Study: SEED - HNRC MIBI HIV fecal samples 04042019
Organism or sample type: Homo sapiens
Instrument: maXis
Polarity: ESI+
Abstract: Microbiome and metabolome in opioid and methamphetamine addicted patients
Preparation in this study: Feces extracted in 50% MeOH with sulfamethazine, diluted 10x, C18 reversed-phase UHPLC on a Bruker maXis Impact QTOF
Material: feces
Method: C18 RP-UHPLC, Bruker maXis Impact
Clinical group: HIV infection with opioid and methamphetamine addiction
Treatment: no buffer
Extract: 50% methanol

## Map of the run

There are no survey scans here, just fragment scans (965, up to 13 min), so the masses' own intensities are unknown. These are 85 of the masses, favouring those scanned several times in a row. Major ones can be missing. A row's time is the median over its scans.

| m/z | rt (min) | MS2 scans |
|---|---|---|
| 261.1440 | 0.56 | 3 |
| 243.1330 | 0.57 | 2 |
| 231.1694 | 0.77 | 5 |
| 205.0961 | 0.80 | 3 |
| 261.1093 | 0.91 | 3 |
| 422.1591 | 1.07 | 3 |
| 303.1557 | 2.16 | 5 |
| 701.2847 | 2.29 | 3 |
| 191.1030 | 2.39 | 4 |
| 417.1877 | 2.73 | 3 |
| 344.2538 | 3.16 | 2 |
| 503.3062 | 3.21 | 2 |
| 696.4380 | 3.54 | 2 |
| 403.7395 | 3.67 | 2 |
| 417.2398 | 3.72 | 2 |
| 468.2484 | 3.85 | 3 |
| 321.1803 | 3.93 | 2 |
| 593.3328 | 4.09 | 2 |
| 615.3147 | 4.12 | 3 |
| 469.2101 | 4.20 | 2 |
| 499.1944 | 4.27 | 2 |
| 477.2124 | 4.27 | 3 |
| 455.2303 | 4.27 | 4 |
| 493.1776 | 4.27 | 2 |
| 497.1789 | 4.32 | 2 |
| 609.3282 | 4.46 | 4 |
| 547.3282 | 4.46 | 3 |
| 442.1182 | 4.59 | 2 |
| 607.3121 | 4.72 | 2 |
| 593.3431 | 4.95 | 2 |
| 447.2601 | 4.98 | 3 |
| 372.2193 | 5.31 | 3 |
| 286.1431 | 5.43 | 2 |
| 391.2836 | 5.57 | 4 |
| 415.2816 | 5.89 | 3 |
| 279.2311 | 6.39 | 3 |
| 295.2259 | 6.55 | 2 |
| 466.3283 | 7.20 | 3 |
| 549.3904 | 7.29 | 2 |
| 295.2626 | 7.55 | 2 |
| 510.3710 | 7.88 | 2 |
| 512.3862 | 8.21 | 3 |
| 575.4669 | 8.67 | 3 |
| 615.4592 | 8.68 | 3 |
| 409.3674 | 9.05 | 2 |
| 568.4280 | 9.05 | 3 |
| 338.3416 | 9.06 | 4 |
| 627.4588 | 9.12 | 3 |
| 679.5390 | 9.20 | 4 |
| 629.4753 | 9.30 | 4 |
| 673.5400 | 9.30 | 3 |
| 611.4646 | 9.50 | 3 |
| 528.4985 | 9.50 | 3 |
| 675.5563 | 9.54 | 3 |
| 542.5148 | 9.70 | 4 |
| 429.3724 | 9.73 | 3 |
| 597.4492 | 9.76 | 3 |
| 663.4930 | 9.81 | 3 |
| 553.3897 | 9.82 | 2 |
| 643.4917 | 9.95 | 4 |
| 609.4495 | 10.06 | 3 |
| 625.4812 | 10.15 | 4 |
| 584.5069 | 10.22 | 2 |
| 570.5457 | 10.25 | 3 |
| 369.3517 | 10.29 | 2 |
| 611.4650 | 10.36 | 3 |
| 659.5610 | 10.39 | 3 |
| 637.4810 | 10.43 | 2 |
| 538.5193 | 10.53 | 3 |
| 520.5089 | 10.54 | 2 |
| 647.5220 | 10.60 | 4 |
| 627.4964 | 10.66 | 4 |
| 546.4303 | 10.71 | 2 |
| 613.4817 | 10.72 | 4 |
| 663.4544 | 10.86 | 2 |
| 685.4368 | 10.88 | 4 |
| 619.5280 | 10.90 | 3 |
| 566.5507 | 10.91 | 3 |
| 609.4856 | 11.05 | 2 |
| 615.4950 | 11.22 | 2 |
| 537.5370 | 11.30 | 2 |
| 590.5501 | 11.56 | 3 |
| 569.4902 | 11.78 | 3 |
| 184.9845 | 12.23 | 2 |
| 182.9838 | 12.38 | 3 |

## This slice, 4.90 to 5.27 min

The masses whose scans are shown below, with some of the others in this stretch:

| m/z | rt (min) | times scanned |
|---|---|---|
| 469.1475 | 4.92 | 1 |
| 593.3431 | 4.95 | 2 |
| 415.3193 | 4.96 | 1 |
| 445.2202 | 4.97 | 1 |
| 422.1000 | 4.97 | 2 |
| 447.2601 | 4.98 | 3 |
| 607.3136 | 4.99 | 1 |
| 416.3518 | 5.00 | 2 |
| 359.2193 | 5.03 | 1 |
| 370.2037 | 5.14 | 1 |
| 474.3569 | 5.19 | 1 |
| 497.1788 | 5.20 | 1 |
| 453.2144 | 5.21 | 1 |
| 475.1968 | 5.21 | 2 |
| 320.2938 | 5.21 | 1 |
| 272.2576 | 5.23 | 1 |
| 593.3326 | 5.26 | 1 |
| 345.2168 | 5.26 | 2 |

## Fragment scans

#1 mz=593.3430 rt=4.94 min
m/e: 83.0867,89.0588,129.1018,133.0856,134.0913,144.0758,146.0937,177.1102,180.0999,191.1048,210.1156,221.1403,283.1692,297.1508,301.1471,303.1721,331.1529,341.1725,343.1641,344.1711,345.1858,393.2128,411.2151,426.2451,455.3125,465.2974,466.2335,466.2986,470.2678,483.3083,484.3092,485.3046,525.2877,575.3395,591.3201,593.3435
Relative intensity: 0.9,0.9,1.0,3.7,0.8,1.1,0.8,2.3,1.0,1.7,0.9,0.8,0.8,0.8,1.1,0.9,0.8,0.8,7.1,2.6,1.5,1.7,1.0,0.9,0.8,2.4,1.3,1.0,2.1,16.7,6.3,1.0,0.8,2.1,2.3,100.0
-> Fragments with one fitting formula: 133.0856 C6H13O3+, 129.1018 C6H13N2O+, 89.0588 C4H9O2+. Often a marker: 133.0856 (polyethylene glycol unit); isomers are possible. No confident formula. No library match.

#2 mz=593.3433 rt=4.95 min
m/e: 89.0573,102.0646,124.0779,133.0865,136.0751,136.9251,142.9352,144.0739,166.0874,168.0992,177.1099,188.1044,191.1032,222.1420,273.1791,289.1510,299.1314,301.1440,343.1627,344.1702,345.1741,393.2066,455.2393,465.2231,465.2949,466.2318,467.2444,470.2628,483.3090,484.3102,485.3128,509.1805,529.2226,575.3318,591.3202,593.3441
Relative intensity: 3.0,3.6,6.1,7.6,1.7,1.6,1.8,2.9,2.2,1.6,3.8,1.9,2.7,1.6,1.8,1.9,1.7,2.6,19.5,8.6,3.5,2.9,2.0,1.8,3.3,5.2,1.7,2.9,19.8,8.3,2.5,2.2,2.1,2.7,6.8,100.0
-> Fragments with one fitting formula: 136.0751 C8H10NO+, 102.0646 C3H8N3O+. No confident formula. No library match.

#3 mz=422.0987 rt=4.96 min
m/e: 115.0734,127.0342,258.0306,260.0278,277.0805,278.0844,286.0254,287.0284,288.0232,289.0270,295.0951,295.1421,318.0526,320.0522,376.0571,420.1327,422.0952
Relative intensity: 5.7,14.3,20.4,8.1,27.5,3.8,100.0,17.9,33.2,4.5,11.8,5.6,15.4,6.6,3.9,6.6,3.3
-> Tentatively O-Des[2-aminoethyl]-O-carboxymethyl dehydroamlodipine, CCOC(=O)c1c(COCC(=O)O)nc(C)c(C(=O)OC)c1-c1ccccc1Cl (C20H20ClNO7, [M+H]+). (p = 0.65).
Annotated peaks:
- 422.0952 precursor
- 320.0522 C12H15ClNO7+
- 295.0951 C18H15O4+
- 288.0232 C11H11ClNO6+
- 286.0254 C15H9ClNO3+
- 258.0306 C14H9ClNO2+
- 115.0734 C6H11O2+
Ranked candidates for C20H20ClNO7 [M+H]+:
- O-Des[2-aminoethyl]-O-carboxymethyl dehydroamlodipine, CCOC(=O)c1c(COCC(=O)O)nc(C)c(C(=O)OC)c1-c1ccccc1Cl, p=65%
- none of these, p=35%

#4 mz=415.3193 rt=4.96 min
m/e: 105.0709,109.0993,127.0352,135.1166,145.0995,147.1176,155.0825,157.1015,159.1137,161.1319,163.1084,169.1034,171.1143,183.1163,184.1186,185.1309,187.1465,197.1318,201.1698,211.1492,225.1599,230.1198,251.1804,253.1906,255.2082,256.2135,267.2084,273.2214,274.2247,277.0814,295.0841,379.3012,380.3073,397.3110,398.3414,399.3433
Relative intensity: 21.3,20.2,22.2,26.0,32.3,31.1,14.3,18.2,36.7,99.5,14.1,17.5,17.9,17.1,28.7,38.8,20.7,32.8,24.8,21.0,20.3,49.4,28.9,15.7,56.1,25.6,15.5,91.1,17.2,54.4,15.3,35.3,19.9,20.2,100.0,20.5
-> Composition C27H43O3+; not identified further. This scan alone may not settle the call.

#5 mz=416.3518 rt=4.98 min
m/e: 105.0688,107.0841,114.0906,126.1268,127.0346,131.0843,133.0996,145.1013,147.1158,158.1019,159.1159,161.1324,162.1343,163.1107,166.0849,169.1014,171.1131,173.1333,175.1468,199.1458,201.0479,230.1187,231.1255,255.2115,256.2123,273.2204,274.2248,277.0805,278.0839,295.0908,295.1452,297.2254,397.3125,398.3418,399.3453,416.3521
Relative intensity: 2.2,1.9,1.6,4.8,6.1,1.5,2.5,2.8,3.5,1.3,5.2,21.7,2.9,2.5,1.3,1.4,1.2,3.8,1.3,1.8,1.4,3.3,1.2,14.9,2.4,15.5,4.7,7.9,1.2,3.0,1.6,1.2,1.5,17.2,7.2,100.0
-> Fragments with one fitting formula: 163.1107 C11H15O+, 159.1159 C12H15+, 147.1158 C11H15+, 133.0996 C10H13+, 131.0843 C10H11+, 126.1268 C8H16N+, 114.0906 C6H12NO+, 107.0841 C8H11+, 105.0688 C8H9+. No confident formula. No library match.

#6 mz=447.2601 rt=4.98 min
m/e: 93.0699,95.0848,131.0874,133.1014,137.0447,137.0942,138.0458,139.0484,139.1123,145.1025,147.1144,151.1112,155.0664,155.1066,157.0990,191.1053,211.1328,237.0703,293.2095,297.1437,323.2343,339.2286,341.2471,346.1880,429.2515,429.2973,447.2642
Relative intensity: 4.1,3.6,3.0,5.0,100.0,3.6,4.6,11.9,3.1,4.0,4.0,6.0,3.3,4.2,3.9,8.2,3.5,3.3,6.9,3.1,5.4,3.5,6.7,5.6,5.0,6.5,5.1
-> Tentative composition C23H35N4O5+. This spectrum alone may not be enough to confirm it. (p = 0.53).
Annotated peaks:
- 346.1880 C22H24N3O+
- 293.2095 C18H29O3+
- 191.1053 C12H15O2+
- 151.1112 C10H15O+
- 137.0447 C5H5N4O+
- 93.0699 C7H9+

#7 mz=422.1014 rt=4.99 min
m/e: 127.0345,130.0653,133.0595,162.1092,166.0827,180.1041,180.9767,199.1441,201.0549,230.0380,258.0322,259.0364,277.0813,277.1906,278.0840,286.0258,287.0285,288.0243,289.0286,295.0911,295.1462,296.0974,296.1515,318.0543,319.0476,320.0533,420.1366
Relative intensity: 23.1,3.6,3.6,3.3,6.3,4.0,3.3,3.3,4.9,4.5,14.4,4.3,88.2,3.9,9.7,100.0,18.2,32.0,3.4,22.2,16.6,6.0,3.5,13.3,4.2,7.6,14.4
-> Tentatively O-Des[2-aminoethyl]-O-carboxymethyl dehydroamlodipine, CCOC(=O)c1c(COCC(=O)O)nc(C)c(C(=O)OC)c1-c1ccccc1Cl (C20H20ClNO7, [M+H]+).

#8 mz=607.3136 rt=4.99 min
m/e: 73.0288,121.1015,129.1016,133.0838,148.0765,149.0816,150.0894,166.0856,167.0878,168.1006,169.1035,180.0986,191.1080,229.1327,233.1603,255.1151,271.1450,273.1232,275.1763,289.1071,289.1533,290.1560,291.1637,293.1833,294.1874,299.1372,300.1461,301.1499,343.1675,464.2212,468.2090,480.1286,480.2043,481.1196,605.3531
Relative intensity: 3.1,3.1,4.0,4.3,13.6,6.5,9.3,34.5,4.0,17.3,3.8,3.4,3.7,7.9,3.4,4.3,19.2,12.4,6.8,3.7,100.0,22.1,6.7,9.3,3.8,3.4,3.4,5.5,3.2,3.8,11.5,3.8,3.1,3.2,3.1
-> Tentative composition C33H43N4O7+. (p = 0.51).
Annotated peaks:
- 468.2090 C25H30N3O6+
- 293.1833 C16H25N2O3+
- 291.1637 C11H23N4O5+
- 289.1533 C16H21N2O3+
- 275.1763 C21H23+
- 273.1232 C18H15N3+•
- 271.1450 C21H19+
- 229.1327 C14H17N2O+
- 168.1006 C9H14NO2+
- 166.0856 C9H12NO2+
- 150.0894 C9H12NO+
- 129.1016 C6H13N2O+

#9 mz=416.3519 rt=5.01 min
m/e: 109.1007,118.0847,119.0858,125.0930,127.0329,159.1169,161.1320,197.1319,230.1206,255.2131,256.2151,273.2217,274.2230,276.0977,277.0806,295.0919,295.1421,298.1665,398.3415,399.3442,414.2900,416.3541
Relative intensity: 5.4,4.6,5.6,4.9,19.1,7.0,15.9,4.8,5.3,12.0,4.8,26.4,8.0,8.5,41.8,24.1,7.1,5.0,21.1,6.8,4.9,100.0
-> Fragments with one fitting formula: 161.1320 C12H17+, 118.0847 C5H12NO2+, 109.1007 C8H13+. No confident formula. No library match.

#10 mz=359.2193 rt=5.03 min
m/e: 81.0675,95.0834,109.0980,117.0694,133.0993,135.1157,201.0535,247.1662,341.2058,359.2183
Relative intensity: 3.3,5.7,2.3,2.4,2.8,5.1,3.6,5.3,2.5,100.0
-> Tentative composition C20H32NaO4+. (p = 0.50).
Annotated peaks:
- 359.2183 precursor
- 341.2058 C20H30NaO3+ (loss of H2O)
- 135.1157 C10H15+
- 133.0993 C10H13+
- 117.0694 C9H9+

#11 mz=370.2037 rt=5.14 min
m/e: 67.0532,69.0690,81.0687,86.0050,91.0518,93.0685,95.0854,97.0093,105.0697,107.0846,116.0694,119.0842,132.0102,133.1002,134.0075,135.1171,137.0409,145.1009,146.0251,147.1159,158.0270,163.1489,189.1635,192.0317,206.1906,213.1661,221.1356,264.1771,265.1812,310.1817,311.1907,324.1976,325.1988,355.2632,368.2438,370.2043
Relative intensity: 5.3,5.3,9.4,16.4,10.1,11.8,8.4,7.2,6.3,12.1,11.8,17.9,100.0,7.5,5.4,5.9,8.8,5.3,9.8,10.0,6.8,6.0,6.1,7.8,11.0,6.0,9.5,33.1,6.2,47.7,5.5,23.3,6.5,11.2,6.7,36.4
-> Tentative composition C19H32NO4S+. (p = 0.62).
Annotated peaks:
- 370.2043 precursor
- 324.1976 C18H30NO2S+ (loss of CH2O2)
- 310.1817 C17H28NO2S+ (loss of C2H4O2)
- 264.1771 C16H26NS+
- 213.1661 C13H25S+
- 192.0317 C6H10NO4S+
- 147.1159 C11H15+
- 146.0251 C5H8NO2S+
- 145.1009 C11H13+
- 137.0409 C8H9S+
- 133.1002 C10H13+
- 132.0102 C4H6NO2S+
- 119.0842 C9H11+
- 116.0694 C5H10NO2+
- 107.0846 C8H11+
- 105.0697 C8H9+
- 97.0093 C5H5S+
- 95.0854 C7H11+
- 93.0685 C7H9+
- 86.0050 C3H4NS+
- 81.0687 C6H9+
- 69.0690 C5H9+
- 67.0532 C5H7+

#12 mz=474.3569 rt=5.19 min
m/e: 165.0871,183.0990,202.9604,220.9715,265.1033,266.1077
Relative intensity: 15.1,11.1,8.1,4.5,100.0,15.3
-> Tentative composition C29H48NO4+. This scan alone may not settle the call. Some main peaks are unassigned, so the spectrum may be mixed.

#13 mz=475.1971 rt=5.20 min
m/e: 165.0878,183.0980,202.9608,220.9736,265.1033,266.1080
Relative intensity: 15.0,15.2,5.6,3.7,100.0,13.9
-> Ion C20H36NaO9S+, likely [M+Na]+ of C20H36O9S; structure open. (p = 0.85). Class: Fatty Acyls.
Annotated peaks:
- 265.1033 C12H18NaO5+
- 202.9608 C4H4NaO6S+
- 183.0980 C8H16NaO3+
- 165.0878 C8H14NaO2+

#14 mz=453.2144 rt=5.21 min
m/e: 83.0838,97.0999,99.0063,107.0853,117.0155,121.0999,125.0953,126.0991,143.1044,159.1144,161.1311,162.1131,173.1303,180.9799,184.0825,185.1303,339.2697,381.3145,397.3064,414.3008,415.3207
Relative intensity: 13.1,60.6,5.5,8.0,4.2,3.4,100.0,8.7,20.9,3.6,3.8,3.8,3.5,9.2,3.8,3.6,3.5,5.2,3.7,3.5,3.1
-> Elutes with scan 13, and the two masses fit one molecule, C20H36O9S, as [M+Na]+ there and [M+H]+ here. So this ion is probably C20H37O9S+.
Annotated peaks:
- 125.0953 C8H13O+
- 107.0853 C8H11+
- 99.0063 C4H3O3+
- 97.0999 C7H13+
- 83.0838 C6H11+

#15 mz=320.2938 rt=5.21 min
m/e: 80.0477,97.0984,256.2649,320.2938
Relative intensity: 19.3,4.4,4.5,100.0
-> Tentative composition C21H38NO+. This scan alone may not settle the call.

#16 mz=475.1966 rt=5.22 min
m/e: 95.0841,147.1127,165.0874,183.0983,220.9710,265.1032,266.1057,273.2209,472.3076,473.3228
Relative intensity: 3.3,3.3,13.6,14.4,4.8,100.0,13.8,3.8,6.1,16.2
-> Ion C20H36NaO9S+, likely [M+Na]+ of C20H36O9S; structure open. (p = 0.83). Class: Fatty Acyls.
Annotated peaks:
- 265.1032 C12H18NaO5+
- 220.9710 C4H6NaO7S+
- 183.0983 C8H16NaO3+
- 165.0874 C8H14NaO2+

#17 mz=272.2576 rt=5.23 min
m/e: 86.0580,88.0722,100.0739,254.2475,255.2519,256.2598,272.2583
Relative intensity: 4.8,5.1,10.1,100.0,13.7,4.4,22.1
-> Tentative composition C16H34NO2+. This scan alone may not settle the call.

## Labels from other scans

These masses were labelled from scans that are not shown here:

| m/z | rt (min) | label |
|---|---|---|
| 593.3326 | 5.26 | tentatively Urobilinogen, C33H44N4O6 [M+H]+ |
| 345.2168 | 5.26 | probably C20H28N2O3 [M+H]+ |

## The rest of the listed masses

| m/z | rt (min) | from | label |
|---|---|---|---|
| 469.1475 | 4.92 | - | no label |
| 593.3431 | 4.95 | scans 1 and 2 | no label |
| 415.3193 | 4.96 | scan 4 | probably C27H43O3+ |
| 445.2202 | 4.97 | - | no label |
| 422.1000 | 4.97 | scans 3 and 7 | tentatively O-Des[2-aminoethyl]-O-carboxymethyl dehydroamlodipine, C20H20ClNO7 [M+H]+ |
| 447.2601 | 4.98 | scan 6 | tentatively C23H35N4O5+ |
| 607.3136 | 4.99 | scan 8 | tentatively C33H43N4O7+ |
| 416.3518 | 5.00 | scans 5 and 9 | no label |
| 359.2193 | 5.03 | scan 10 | tentatively C20H32NaO4+ |
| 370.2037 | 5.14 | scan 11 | tentatively C19H32NO4S+ |
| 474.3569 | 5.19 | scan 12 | tentatively C29H48NO4+ (the spectrum may be mixed) |
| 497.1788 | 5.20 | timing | probably [M+2Na-H]+ of the molecule that gives 453.2144 (C20H36O9S) |
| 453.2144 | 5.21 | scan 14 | probably C20H36O9S [M+H]+ |
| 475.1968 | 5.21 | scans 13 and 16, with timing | probably [M+Na]+ of the molecule that gives 453.2144 (C20H36O9S) |
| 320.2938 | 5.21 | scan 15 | tentatively C21H38NO+ |
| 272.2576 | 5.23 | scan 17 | tentatively C16H34NO2+ |

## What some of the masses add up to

- At 5.21 min, 3 masses probably come from one molecule, C20H36O9S: 453.2144 [M+H]+, 475.1968 [M+Na]+ and 497.1788 [M+2Na-H]+.